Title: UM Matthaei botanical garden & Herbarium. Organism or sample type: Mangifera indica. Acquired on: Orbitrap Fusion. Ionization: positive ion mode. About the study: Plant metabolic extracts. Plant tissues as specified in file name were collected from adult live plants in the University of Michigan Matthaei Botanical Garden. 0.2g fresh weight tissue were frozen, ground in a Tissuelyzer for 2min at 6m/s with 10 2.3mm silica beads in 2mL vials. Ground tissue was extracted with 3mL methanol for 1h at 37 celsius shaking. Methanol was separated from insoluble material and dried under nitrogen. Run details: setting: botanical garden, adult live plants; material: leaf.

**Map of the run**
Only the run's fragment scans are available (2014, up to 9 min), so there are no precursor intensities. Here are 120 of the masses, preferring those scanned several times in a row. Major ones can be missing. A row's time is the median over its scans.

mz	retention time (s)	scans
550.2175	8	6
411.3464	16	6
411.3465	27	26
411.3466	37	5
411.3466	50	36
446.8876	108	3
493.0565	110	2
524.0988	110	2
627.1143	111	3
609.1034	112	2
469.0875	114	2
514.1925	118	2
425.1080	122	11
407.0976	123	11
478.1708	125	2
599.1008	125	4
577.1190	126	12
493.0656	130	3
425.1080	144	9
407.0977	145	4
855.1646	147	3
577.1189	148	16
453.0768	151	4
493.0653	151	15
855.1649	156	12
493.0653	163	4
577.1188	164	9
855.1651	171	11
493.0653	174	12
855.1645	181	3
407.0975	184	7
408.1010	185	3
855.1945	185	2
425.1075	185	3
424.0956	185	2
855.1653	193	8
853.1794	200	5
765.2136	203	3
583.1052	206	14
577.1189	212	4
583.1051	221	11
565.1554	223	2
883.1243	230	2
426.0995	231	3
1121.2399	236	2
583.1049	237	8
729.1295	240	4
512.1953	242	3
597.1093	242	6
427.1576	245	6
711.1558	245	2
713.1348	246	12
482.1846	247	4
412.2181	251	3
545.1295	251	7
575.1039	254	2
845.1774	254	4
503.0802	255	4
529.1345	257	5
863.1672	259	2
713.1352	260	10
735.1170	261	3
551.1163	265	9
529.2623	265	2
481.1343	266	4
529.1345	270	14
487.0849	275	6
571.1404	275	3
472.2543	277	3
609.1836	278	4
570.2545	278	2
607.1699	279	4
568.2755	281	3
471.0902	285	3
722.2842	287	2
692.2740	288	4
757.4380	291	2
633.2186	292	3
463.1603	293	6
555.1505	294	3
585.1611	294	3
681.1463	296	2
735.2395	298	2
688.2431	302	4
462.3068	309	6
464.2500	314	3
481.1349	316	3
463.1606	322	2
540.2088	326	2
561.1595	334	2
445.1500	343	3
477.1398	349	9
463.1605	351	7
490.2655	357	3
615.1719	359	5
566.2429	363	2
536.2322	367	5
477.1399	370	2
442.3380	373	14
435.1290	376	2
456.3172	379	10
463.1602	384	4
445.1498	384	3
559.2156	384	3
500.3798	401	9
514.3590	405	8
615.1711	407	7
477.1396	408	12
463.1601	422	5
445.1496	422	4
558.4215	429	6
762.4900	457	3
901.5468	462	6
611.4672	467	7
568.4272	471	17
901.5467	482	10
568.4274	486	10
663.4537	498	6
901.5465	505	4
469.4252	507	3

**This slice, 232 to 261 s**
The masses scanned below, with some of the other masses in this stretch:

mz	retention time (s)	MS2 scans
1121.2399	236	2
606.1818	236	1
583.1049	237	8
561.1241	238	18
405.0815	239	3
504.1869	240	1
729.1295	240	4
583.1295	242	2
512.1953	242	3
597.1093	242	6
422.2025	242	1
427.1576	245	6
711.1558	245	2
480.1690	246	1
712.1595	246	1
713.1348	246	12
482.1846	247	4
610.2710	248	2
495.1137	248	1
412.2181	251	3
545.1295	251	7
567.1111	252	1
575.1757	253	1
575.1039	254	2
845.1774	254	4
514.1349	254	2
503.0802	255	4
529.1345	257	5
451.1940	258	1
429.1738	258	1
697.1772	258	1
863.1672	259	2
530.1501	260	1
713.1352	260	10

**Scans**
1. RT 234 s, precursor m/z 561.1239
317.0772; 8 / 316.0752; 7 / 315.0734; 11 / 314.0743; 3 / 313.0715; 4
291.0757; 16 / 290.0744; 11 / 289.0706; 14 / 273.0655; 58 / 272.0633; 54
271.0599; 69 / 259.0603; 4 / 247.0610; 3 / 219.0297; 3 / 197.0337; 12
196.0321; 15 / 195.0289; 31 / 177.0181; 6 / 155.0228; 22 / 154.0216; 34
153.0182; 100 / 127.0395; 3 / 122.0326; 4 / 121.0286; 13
[M+H]+ of C26H24O14; a weak lead is O=C(OC1C(c2c(O)cc(O)c(C(=O)c3ccc(O)cc3)c2O)OC(CO)C(O)C1O)c1cc(O)c(O)c(O)c1 or something close to it.

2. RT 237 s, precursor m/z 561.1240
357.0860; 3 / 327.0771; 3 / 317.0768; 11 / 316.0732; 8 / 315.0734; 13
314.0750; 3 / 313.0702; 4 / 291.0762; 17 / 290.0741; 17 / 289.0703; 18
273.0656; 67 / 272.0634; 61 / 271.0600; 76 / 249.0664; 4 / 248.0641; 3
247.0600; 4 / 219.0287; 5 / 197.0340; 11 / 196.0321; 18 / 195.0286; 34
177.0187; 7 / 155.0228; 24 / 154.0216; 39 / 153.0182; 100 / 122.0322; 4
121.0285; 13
[M+H]+ of C26H24O14; a weak lead is O=C(OC1C(c2c(O)cc(O)c(C(=O)c3ccc(O)cc3)c2O)OC(CO)C(O)C1O)c1cc(O)c(O)c(O)c1 or something close to it.

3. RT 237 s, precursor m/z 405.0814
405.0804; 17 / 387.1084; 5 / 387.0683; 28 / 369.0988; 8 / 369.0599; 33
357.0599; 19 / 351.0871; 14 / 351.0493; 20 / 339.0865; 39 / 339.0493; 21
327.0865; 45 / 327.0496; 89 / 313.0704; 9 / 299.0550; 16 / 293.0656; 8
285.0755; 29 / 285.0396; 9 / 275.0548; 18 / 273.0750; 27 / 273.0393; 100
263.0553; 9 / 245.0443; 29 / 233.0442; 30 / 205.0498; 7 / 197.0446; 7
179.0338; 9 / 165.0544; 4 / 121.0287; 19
Ion formula C19H17O10+; adduct and structure open. (p = 1.00).
Annotated peaks: m/z 121.0287 C7H5O2+; m/z 165.0544 C9H9O3+; m/z 179.0338 C9H7O4+; m/z 197.0446 C9H9O5+; m/z 205.0498 C11H9O4+; m/z 233.0442 C12H9O5+ loss of C7H8O5; m/z 245.0443 C13H9O5+ loss of C6H8O5; m/z 263.0553 C13H11O6+ loss of C6H6O4; m/z 273.0393 C14H9O6+ loss of C5H8O4; m/z 273.0750 C15H13O5+ loss of C4H4O5; m/z 275.0548 C14H11O6+ loss of C5H6O4; m/z 285.0396 C15H9O6+ loss of C4H8O4; m/z 285.0755 C16H13O5+ loss of C3H4O5; m/z 293.0656 C14H13O7+ loss of C5H4O3; m/z 299.0550 C16H11O6+ loss of C3H6O4; m/z 313.0704 C17H13O6+ loss of C2H4O4; m/z 327.0496 C17H11O7+ loss of C2H6O3; m/z 327.0865 C18H15O6+ loss of CH2O4; m/z 339.0493 C18H11O7+; m/z 351.0493 C19H11O7+ loss of 3 H2O; m/z 357.0599 C18H13O8+ loss of CH4O2; m/z 369.0599 C19H13O8+ loss of 2 H2O; m/z 405.0804 C19H17O10+ precursor

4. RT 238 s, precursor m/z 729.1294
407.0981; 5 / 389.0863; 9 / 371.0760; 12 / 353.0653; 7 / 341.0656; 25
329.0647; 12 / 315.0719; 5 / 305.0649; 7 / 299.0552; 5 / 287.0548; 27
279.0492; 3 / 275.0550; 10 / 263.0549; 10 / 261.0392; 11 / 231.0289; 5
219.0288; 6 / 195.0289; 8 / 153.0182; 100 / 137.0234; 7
Ion C33H29O19+, likely [M+H]+ of C33H28O19; structure open. (p = 0.98). Likely class: Organooxygen compounds.
Annotated peaks: m/z 137.0234 C7H5O3+; m/z 153.0182 C7H5O4+; m/z 195.0289 C9H7O5+; m/z 219.0288 C11H7O5+; m/z 231.0289 C12H7O5+; m/z 261.0392 C13H9O6+; m/z 263.0549 C13H11O6+; m/z 275.0550 C14H11O6+; m/z 287.0548 C15H11O6+; m/z 299.0552 C16H11O6+; m/z 305.0649 C15H13O7+; m/z 315.0719 C13H15O9+; m/z 329.0647 C17H13O7+; m/z 341.0656 C18H13O7+; m/z 353.0653 C19H13O7+; m/z 371.0760 C19H15O8+; m/z 389.0863 C19H17O9+; m/z 407.0981 C19H19O10+

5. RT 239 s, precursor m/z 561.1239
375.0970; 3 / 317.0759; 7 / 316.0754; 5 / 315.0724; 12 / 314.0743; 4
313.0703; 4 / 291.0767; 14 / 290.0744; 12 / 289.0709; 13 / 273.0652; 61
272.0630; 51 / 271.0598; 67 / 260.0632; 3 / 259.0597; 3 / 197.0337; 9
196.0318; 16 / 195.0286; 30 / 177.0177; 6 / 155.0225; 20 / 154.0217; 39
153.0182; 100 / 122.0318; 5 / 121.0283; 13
[M+H]+ of C26H24O14; a weak lead is O=C(OC1C(c2c(O)cc(O)c(C(=O)c3ccc(O)cc3)c2O)OC(CO)C(O)C1O)c1cc(O)c(O)c(O)c1 or something close to it. (p = 0.63). Likely class: Organooxygen compounds.
Annotated peaks: m/z 121.0283 C7H5O2+; m/z 153.0182 C7H5O4+; m/z 177.0177 C9H5O4+; m/z 195.0286 C9H7O5+; m/z 271.0598 C15H11O5+; m/z 289.0709 C15H13O6+; m/z 315.0724 C13H15O9+
Possible structures for C26H24O14 [M+H]+ (probability): O=C(OC1C(c2c(O)cc(O)c(C(=O)c3ccc(O)cc3)c2O)OC(CO)C(O)C1O)c1cc(O)c(O)c(O)c1, p=10%; something else, p=90%

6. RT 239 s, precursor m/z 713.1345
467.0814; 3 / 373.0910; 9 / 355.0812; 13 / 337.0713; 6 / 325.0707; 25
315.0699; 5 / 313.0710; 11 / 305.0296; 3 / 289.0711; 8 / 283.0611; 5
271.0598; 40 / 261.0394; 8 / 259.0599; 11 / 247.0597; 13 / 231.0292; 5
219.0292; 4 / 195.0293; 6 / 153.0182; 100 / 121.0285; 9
[M+H]+ of C33H28O18; a weak lead is O=C(OC1C(c2c(O)cc(O)c(C(=O)c3ccc(O)cc3)c2O)OC(CO)C(O)C1OC(=O)c1cc(O)c(O)c(O)c1)c1cc(O)c(O)c(O)c1 or something close to it. (p = 0.52). Likely class: Organooxygen compounds.
Annotated peaks: m/z 121.0285 C7H5O2+; m/z 153.0182 C7H5O4+; m/z 195.0293 C9H7O5+; m/z 219.0292 C11H7O5+; m/z 231.0292 C12H7O5+; m/z 247.0597 C13H11O5+; m/z 259.0599 C14H11O5+; m/z 261.0394 C13H9O6+; m/z 271.0598 C15H11O5+; m/z 283.0611 C16H11O5+; m/z 289.0711 C15H13O6+; m/z 313.0710 C17H13O6+; m/z 315.0699 C13H15O9+; m/z 325.0707 C18H13O6+; m/z 337.0713 C19H13O6+; m/z 355.0812 C19H15O7+; m/z 373.0910 C19H17O8+

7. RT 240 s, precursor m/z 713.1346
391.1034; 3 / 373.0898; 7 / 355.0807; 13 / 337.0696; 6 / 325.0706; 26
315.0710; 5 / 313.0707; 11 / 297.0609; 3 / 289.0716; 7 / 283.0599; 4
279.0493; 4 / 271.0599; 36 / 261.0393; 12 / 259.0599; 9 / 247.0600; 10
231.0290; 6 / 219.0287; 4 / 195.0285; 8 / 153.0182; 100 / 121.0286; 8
[M+H]+ of C33H28O18; a weak lead is O=C(OC1C(c2c(O)cc(O)c(C(=O)c3ccc(O)cc3)c2O)OC(CO)C(O)C1OC(=O)c1cc(O)c(O)c(O)c1)c1cc(O)c(O)c(O)c1 or something close to it. (p = 0.52). Likely class: Organooxygen compounds.
Annotated peaks: m/z 121.0286 C7H5O2+; m/z 153.0182 C7H5O4+; m/z 195.0285 C9H7O5+; m/z 219.0287 C11H7O5+; m/z 231.0290 C12H7O5+; m/z 247.0600 C13H11O5+; m/z 259.0599 C14H11O5+; m/z 261.0393 C13H9O6+; m/z 271.0599 C15H11O5+; m/z 289.0716 C15H13O6+; m/z 313.0707 C17H13O6+; m/z 315.0710 C13H15O9+; m/z 325.0706 C18H13O6+; m/z 337.0696 C19H13O6+; m/z 355.0807 C19H15O7+

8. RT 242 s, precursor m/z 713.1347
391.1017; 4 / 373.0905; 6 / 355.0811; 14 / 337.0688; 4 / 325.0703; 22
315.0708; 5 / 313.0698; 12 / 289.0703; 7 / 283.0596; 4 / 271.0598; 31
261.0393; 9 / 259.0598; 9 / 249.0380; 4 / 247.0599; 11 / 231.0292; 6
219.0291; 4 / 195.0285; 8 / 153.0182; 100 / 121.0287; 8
[M+H]+ of C33H28O18; a weak lead is O=C(OC1C(c2c(O)cc(O)c(C(=O)c3ccc(O)cc3)c2O)OC(CO)C(O)C1OC(=O)c1cc(O)c(O)c(O)c1)c1cc(O)c(O)c(O)c1 or something close to it. (p = 0.52). Likely class: Organooxygen compounds.
Annotated peaks: m/z 121.0287 C7H5O2+; m/z 153.0182 C7H5O4+; m/z 195.0285 C9H7O5+; m/z 231.0292 C12H7O5+; m/z 247.0599 C13H11O5+; m/z 259.0598 C14H11O5+; m/z 261.0393 C13H9O6+; m/z 271.0598 C15H11O5+; m/z 289.0703 C15H13O6+; m/z 313.0698 C17H13O6+; m/z 315.0708 C13H15O9+; m/z 325.0703 C18H13O6+; m/z 355.0811 C19H15O7+; m/z 373.0905 C19H17O8+

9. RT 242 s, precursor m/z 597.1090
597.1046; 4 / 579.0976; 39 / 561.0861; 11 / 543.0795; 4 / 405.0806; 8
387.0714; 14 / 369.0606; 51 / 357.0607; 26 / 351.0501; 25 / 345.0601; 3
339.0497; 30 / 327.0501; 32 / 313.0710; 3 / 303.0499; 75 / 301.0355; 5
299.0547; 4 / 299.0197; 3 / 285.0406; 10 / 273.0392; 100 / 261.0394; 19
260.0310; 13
Best ion formula, uncertain: C25H25O17+. (p = 0.51).
Annotated peaks: m/z 260.0310 C13H8O6+•; m/z 261.0394 C13H9O6+; m/z 273.0392 C14H9O6+; m/z 299.0547 C16H11O6+; m/z 301.0355 C15H9O7+; m/z 303.0499 C15H11O7+; m/z 327.0501 C17H11O7+; m/z 339.0497 C18H11O7+; m/z 351.0501 C19H11O7+; m/z 357.0607 C18H13O8+; m/z 369.0606 C19H13O8+; m/z 387.0714 C19H15O9+; m/z 405.0806 C19H17O10+ loss of C6H8O7; m/z 561.0861 C25H21O15+ loss of 2 H2O; m/z 579.0976 C25H23O16+ loss of H2O; m/z 597.1046 C25H25O17+ precursor

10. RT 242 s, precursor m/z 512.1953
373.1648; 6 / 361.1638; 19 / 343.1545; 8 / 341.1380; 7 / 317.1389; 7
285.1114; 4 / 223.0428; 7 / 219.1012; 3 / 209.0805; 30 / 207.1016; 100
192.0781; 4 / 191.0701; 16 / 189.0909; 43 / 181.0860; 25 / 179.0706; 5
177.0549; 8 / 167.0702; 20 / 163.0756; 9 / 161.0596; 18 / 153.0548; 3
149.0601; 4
Best ion formula, uncertain: C24H34NO9S+. (p = 0.79).
Annotated peaks: m/z 161.0596 C10H9O2+; m/z 163.0756 C10H11O2+; m/z 167.0702 C9H11O3+; m/z 177.0549 C10H9O3+; m/z 179.0706 C10H11O3+; m/z 181.0860 C10H13O3+; m/z 189.0909 C12H13O2+; m/z 191.0701 C11H11O3+; m/z 207.1016 C12H15O3+; m/z 209.0805 C11H13O4+; m/z 223.0428 C11H11O3S+; m/z 285.1114 C17H17O4+; m/z 317.1389 C18H21O5+ loss of C6H13NO4S; m/z 341.1380 C20H21O5+; m/z 343.1545 C20H23O5+ loss of C4H11NO4S; m/z 361.1638 C20H25O6+ loss of C4H9NO3S; m/z 373.1648 C21H25O6+ loss of C3H9NO3S

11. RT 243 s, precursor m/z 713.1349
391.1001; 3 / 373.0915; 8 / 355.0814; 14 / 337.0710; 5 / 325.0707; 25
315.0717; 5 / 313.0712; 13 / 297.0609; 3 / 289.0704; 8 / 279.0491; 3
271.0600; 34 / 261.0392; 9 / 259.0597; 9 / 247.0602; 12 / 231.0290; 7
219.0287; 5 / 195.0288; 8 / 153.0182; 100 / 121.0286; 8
[M+H]+ of C33H28O18; a weak lead is O=C(OC1C(c2c(O)cc(O)c(C(=O)c3ccc(O)cc3)c2O)OC(CO)C(O)C1OC(=O)c1cc(O)c(O)c(O)c1)c1cc(O)c(O)c(O)c1 or something close to it. (p = 0.52). Likely class: Organooxygen compounds.
Annotated peaks: m/z 121.0286 C7H5O2+; m/z 153.0182 C7H5O4+; m/z 195.0288 C9H7O5+; m/z 219.0287 C11H7O5+; m/z 231.0290 C12H7O5+; m/z 247.0602 C13H11O5+; m/z 259.0597 C14H11O5+; m/z 261.0392 C13H9O6+; m/z 271.0600 C15H11O5+; m/z 289.0704 C15H13O6+; m/z 313.0712 C17H13O6+; m/z 315.0717 C13H15O9+; m/z 325.0707 C18H13O6+; m/z 337.0710 C19H13O6+; m/z 355.0814 C19H15O7+; m/z 373.0915 C19H17O8+

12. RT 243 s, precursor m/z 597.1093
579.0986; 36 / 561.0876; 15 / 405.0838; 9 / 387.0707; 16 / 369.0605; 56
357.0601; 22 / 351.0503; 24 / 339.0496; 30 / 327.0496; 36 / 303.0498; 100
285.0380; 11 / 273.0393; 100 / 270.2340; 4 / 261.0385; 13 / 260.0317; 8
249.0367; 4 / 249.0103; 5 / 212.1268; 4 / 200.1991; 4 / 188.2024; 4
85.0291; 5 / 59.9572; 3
Best ion formula, uncertain: C25H25O17+. (p = 0.51).
Annotated peaks: m/z 85.0291 C4H5O2+; m/z 261.0385 C13H9O6+; m/z 273.0393 C14H9O6+; m/z 303.0498 C15H11O7+; m/z 327.0496 C17H11O7+; m/z 339.0496 C18H11O7+; m/z 351.0503 C19H11O7+; m/z 357.0601 C18H13O8+; m/z 369.0605 C19H13O8+; m/z 387.0707 C19H15O9+; m/z 561.0876 C25H21O15+ loss of 2 H2O; m/z 579.0986 C25H23O16+ loss of H2O

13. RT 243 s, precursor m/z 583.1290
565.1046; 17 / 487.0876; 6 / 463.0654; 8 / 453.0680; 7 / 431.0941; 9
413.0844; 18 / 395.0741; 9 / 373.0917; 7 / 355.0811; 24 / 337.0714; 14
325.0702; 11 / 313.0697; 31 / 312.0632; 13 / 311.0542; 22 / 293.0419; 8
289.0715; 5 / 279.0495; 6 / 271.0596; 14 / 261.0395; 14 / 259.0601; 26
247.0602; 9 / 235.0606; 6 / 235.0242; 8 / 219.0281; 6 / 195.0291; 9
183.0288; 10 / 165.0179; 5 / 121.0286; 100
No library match. Candidate ion formulas, none certain: C19H28N4O15P+ 0.09.

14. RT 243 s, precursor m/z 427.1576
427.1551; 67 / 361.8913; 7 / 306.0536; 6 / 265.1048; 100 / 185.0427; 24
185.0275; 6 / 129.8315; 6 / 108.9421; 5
Best ion formula, uncertain: C18H28NaO10+. (p = 0.79).
Annotated peaks: m/z 185.0427 C6H10NaO5+; m/z 265.1048 C12H18NaO5+ loss of C6H10O5; m/z 427.1551 C18H28NaO10+ precursor
Possible structures for C18H28O10 [M+Na]+ (probability): CC(=CC=CCC(C)C(O)CC(=O)O)C(=O)OC1OC(CO)C(O)C(O)C1O, p=9%; COC(=O)C1=C(C)OC(OC2OC(CO)C(O)C(O)C2O)C2C1CC(O)C2C, p=4%; something else, p=87%

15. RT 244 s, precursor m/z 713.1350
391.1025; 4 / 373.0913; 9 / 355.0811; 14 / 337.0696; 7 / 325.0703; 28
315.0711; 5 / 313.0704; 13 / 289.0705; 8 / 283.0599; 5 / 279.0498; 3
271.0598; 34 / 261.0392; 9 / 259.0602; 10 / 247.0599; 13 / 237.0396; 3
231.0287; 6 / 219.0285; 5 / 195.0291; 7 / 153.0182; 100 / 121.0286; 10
[M+H]+ of C33H28O18; a weak lead is O=C(OC1C(c2c(O)cc(O)c(C(=O)c3ccc(O)cc3)c2O)OC(CO)C(O)C1OC(=O)c1cc(O)c(O)c(O)c1)c1cc(O)c(O)c(O)c1 or something close to it. (p = 0.52). Likely class: Organooxygen compounds.
Annotated peaks: m/z 121.0286 C7H5O2+; m/z 153.0182 C7H5O4+; m/z 195.0291 C9H7O5+; m/z 219.0285 C11H7O5+; m/z 231.0287 C12H7O5+; m/z 247.0599 C13H11O5+; m/z 259.0602 C14H11O5+; m/z 261.0392 C13H9O6+; m/z 271.0598 C15H11O5+; m/z 283.0599 C16H11O5+; m/z 289.0705 C15H13O6+; m/z 313.0704 C17H13O6+; m/z 315.0711 C13H15O9+; m/z 325.0703 C18H13O6+; m/z 337.0696 C19H13O6+; m/z 355.0811 C19H15O7+; m/z 373.0913 C19H17O8+

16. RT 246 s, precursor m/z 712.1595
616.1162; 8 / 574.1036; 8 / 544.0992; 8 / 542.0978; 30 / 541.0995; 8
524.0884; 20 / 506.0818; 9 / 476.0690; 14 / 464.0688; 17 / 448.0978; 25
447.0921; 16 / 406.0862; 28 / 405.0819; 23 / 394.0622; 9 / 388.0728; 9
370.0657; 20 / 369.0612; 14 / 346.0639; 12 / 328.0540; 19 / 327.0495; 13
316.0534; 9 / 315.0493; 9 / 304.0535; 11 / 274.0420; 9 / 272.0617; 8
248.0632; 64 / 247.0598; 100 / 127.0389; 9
Best ion formula, uncertain: C34H31O17+. The selected precursor is its M+1 isotope peak.

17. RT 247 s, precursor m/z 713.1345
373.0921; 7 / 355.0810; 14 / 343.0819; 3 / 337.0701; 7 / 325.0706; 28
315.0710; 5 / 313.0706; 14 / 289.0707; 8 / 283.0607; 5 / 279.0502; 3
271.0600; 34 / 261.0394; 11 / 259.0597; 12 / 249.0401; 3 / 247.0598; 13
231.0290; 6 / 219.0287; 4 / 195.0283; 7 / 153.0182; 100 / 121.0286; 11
[M+H]+ of C33H28O18; a weak lead is O=C(OC1C(c2c(O)cc(O)c(C(=O)c3ccc(O)cc3)c2O)OC(CO)C(O)C1OC(=O)c1cc(O)c(O)c(O)c1)c1cc(O)c(O)c(O)c1 or something close to it. (p = 0.52). Likely class: Organooxygen compounds.
Annotated peaks: m/z 121.0286 C7H5O2+; m/z 153.0182 C7H5O4+; m/z 195.0283 C9H7O5+; m/z 219.0287 C11H7O5+; m/z 231.0290 C12H7O5+; m/z 247.0598 C13H11O5+; m/z 259.0597 C14H11O5+; m/z 261.0394 C13H9O6+; m/z 271.0600 C15H11O5+; m/z 283.0607 C16H11O5+; m/z 289.0707 C15H13O6+; m/z 313.0706 C17H13O6+; m/z 315.0710 C13H15O9+; m/z 325.0706 C18H13O6+; m/z 337.0701 C19H13O6+; m/z 355.0810 C19H15O7+; m/z 373.0921 C19H17O8+

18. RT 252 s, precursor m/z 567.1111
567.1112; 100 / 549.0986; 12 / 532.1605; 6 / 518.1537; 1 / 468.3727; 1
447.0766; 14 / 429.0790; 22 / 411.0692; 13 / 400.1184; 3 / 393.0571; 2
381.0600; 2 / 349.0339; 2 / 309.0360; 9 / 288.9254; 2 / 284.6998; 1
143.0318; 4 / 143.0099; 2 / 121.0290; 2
Ion C26H24NaO13+, likely [M+Na]+ of C26H24O13; structure open. (p = 0.76).
Annotated peaks: m/z 121.0290 C7H5O2+; m/z 143.0099 C7H4NaO2+; m/z 143.0318 C4H8NaO4+; m/z 309.0360 C15H10NaO6+; m/z 381.0600 C20H13O8+ loss of C6H11NaO5; m/z 393.0571 C19H14NaO8+ loss of C7H10O5; m/z 411.0692 C19H16NaO9+ loss of C7H8O4; m/z 429.0790 C19H18NaO10+ loss of C7H6O3; m/z 549.0986 C26H22NaO12+ loss of H2O; m/z 567.1112 C26H24NaO13+ precursor

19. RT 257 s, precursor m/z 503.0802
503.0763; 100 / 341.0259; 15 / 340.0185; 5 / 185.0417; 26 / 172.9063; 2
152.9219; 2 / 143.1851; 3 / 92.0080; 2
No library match. Candidate ion formulas, none certain: C21H20NaO13+ 0.66. If right, neutral C21H20O13, [M+Na]+. Assuming C21H20NaO13+: fragments: 341.0259 C15H10NaO8+, 185.0417 C6H10NaO5+. Precursor loses C6H10O5 to 341.0259.

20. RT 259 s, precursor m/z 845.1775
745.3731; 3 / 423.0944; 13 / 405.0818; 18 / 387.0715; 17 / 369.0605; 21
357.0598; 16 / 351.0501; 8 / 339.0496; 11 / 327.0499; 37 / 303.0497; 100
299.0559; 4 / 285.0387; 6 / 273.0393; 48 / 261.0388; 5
Ion formula C38H37O22+; adduct and structure open. (p = 1.00). Likely class: Benzopyrans.
Annotated peaks: m/z 261.0388 C13H9O6+; m/z 273.0393 C14H9O6+; m/z 285.0387 C15H9O6+; m/z 299.0559 C16H11O6+; m/z 303.0497 C15H11O7+; m/z 327.0499 C17H11O7+; m/z 339.0496 C18H11O7+; m/z 351.0501 C19H11O7+; m/z 357.0598 C18H13O8+; m/z 369.0605 C19H13O8+; m/z 387.0715 C19H15O9+; m/z 405.0818 C19H17O10+

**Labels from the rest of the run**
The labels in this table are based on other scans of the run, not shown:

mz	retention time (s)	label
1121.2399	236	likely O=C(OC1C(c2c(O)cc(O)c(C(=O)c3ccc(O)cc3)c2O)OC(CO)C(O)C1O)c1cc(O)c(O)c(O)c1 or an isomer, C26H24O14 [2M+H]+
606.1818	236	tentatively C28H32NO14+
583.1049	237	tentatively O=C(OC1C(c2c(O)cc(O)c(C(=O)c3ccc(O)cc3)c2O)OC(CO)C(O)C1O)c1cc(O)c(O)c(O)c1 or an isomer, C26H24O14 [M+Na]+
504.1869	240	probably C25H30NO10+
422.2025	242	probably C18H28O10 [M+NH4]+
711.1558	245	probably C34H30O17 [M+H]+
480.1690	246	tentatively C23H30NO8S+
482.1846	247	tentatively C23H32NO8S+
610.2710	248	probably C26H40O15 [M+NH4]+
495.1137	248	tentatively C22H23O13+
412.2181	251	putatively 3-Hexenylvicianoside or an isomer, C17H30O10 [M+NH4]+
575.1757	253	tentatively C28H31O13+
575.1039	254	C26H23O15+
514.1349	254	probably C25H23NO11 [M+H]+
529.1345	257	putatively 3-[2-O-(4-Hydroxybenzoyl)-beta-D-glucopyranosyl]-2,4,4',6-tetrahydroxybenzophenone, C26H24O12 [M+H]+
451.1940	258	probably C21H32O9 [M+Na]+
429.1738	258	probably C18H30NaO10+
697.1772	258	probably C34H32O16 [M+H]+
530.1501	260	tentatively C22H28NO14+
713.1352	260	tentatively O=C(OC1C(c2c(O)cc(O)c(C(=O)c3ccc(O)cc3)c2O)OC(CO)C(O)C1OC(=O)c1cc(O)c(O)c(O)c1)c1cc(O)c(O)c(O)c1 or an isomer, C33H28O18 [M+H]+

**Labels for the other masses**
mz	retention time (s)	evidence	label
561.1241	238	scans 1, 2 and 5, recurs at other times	tentatively O=C(OC1C(c2c(O)cc(O)c(C(=O)c3ccc(O)cc3)c2O)OC(CO)C(O)C1O)c1cc(O)c(O)c(O)c1 or an isomer, C26H24O14 [M+H]+ (perhaps background, or a peak's tail)
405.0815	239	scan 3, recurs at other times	C19H17O10+ (perhaps background, or a peak's tail)
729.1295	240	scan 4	probably C33H28O19 [M+H]+
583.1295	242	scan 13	no label
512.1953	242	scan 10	tentatively C24H34NO9S+
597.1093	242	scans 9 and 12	tentatively C25H25O17+
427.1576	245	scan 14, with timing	probably [M+Na]+ of the molecule that gives 422.2025 (C18H28O10)
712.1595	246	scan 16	perhaps an isotope peak of C34H31O17+
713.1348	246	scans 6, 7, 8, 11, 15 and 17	tentatively O=C(OC1C(c2c(O)cc(O)c(C(=O)c3ccc(O)cc3)c2O)OC(CO)C(O)C1OC(=O)c1cc(O)c(O)c(O)c1)c1cc(O)c(O)c(O)c1 or an isomer, C33H28O18 [M+H]+
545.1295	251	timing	probably [M+H]+ of the molecule that gives 567.1111 (C26H24O13)
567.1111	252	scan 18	probably C26H24O13 [M+Na]+
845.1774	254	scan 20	C38H37O22+
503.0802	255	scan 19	no label
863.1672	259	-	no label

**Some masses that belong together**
- At 242 s, 2 masses probably come from one molecule, C18H28O10: 422.2025 [M+NH4]+ and 427.1576 [M+Na]+.
- At 252 s, 2 masses probably come from one molecule, C26H24O13: 567.1111 [M+Na]+ and 545.1295 [M+H]+.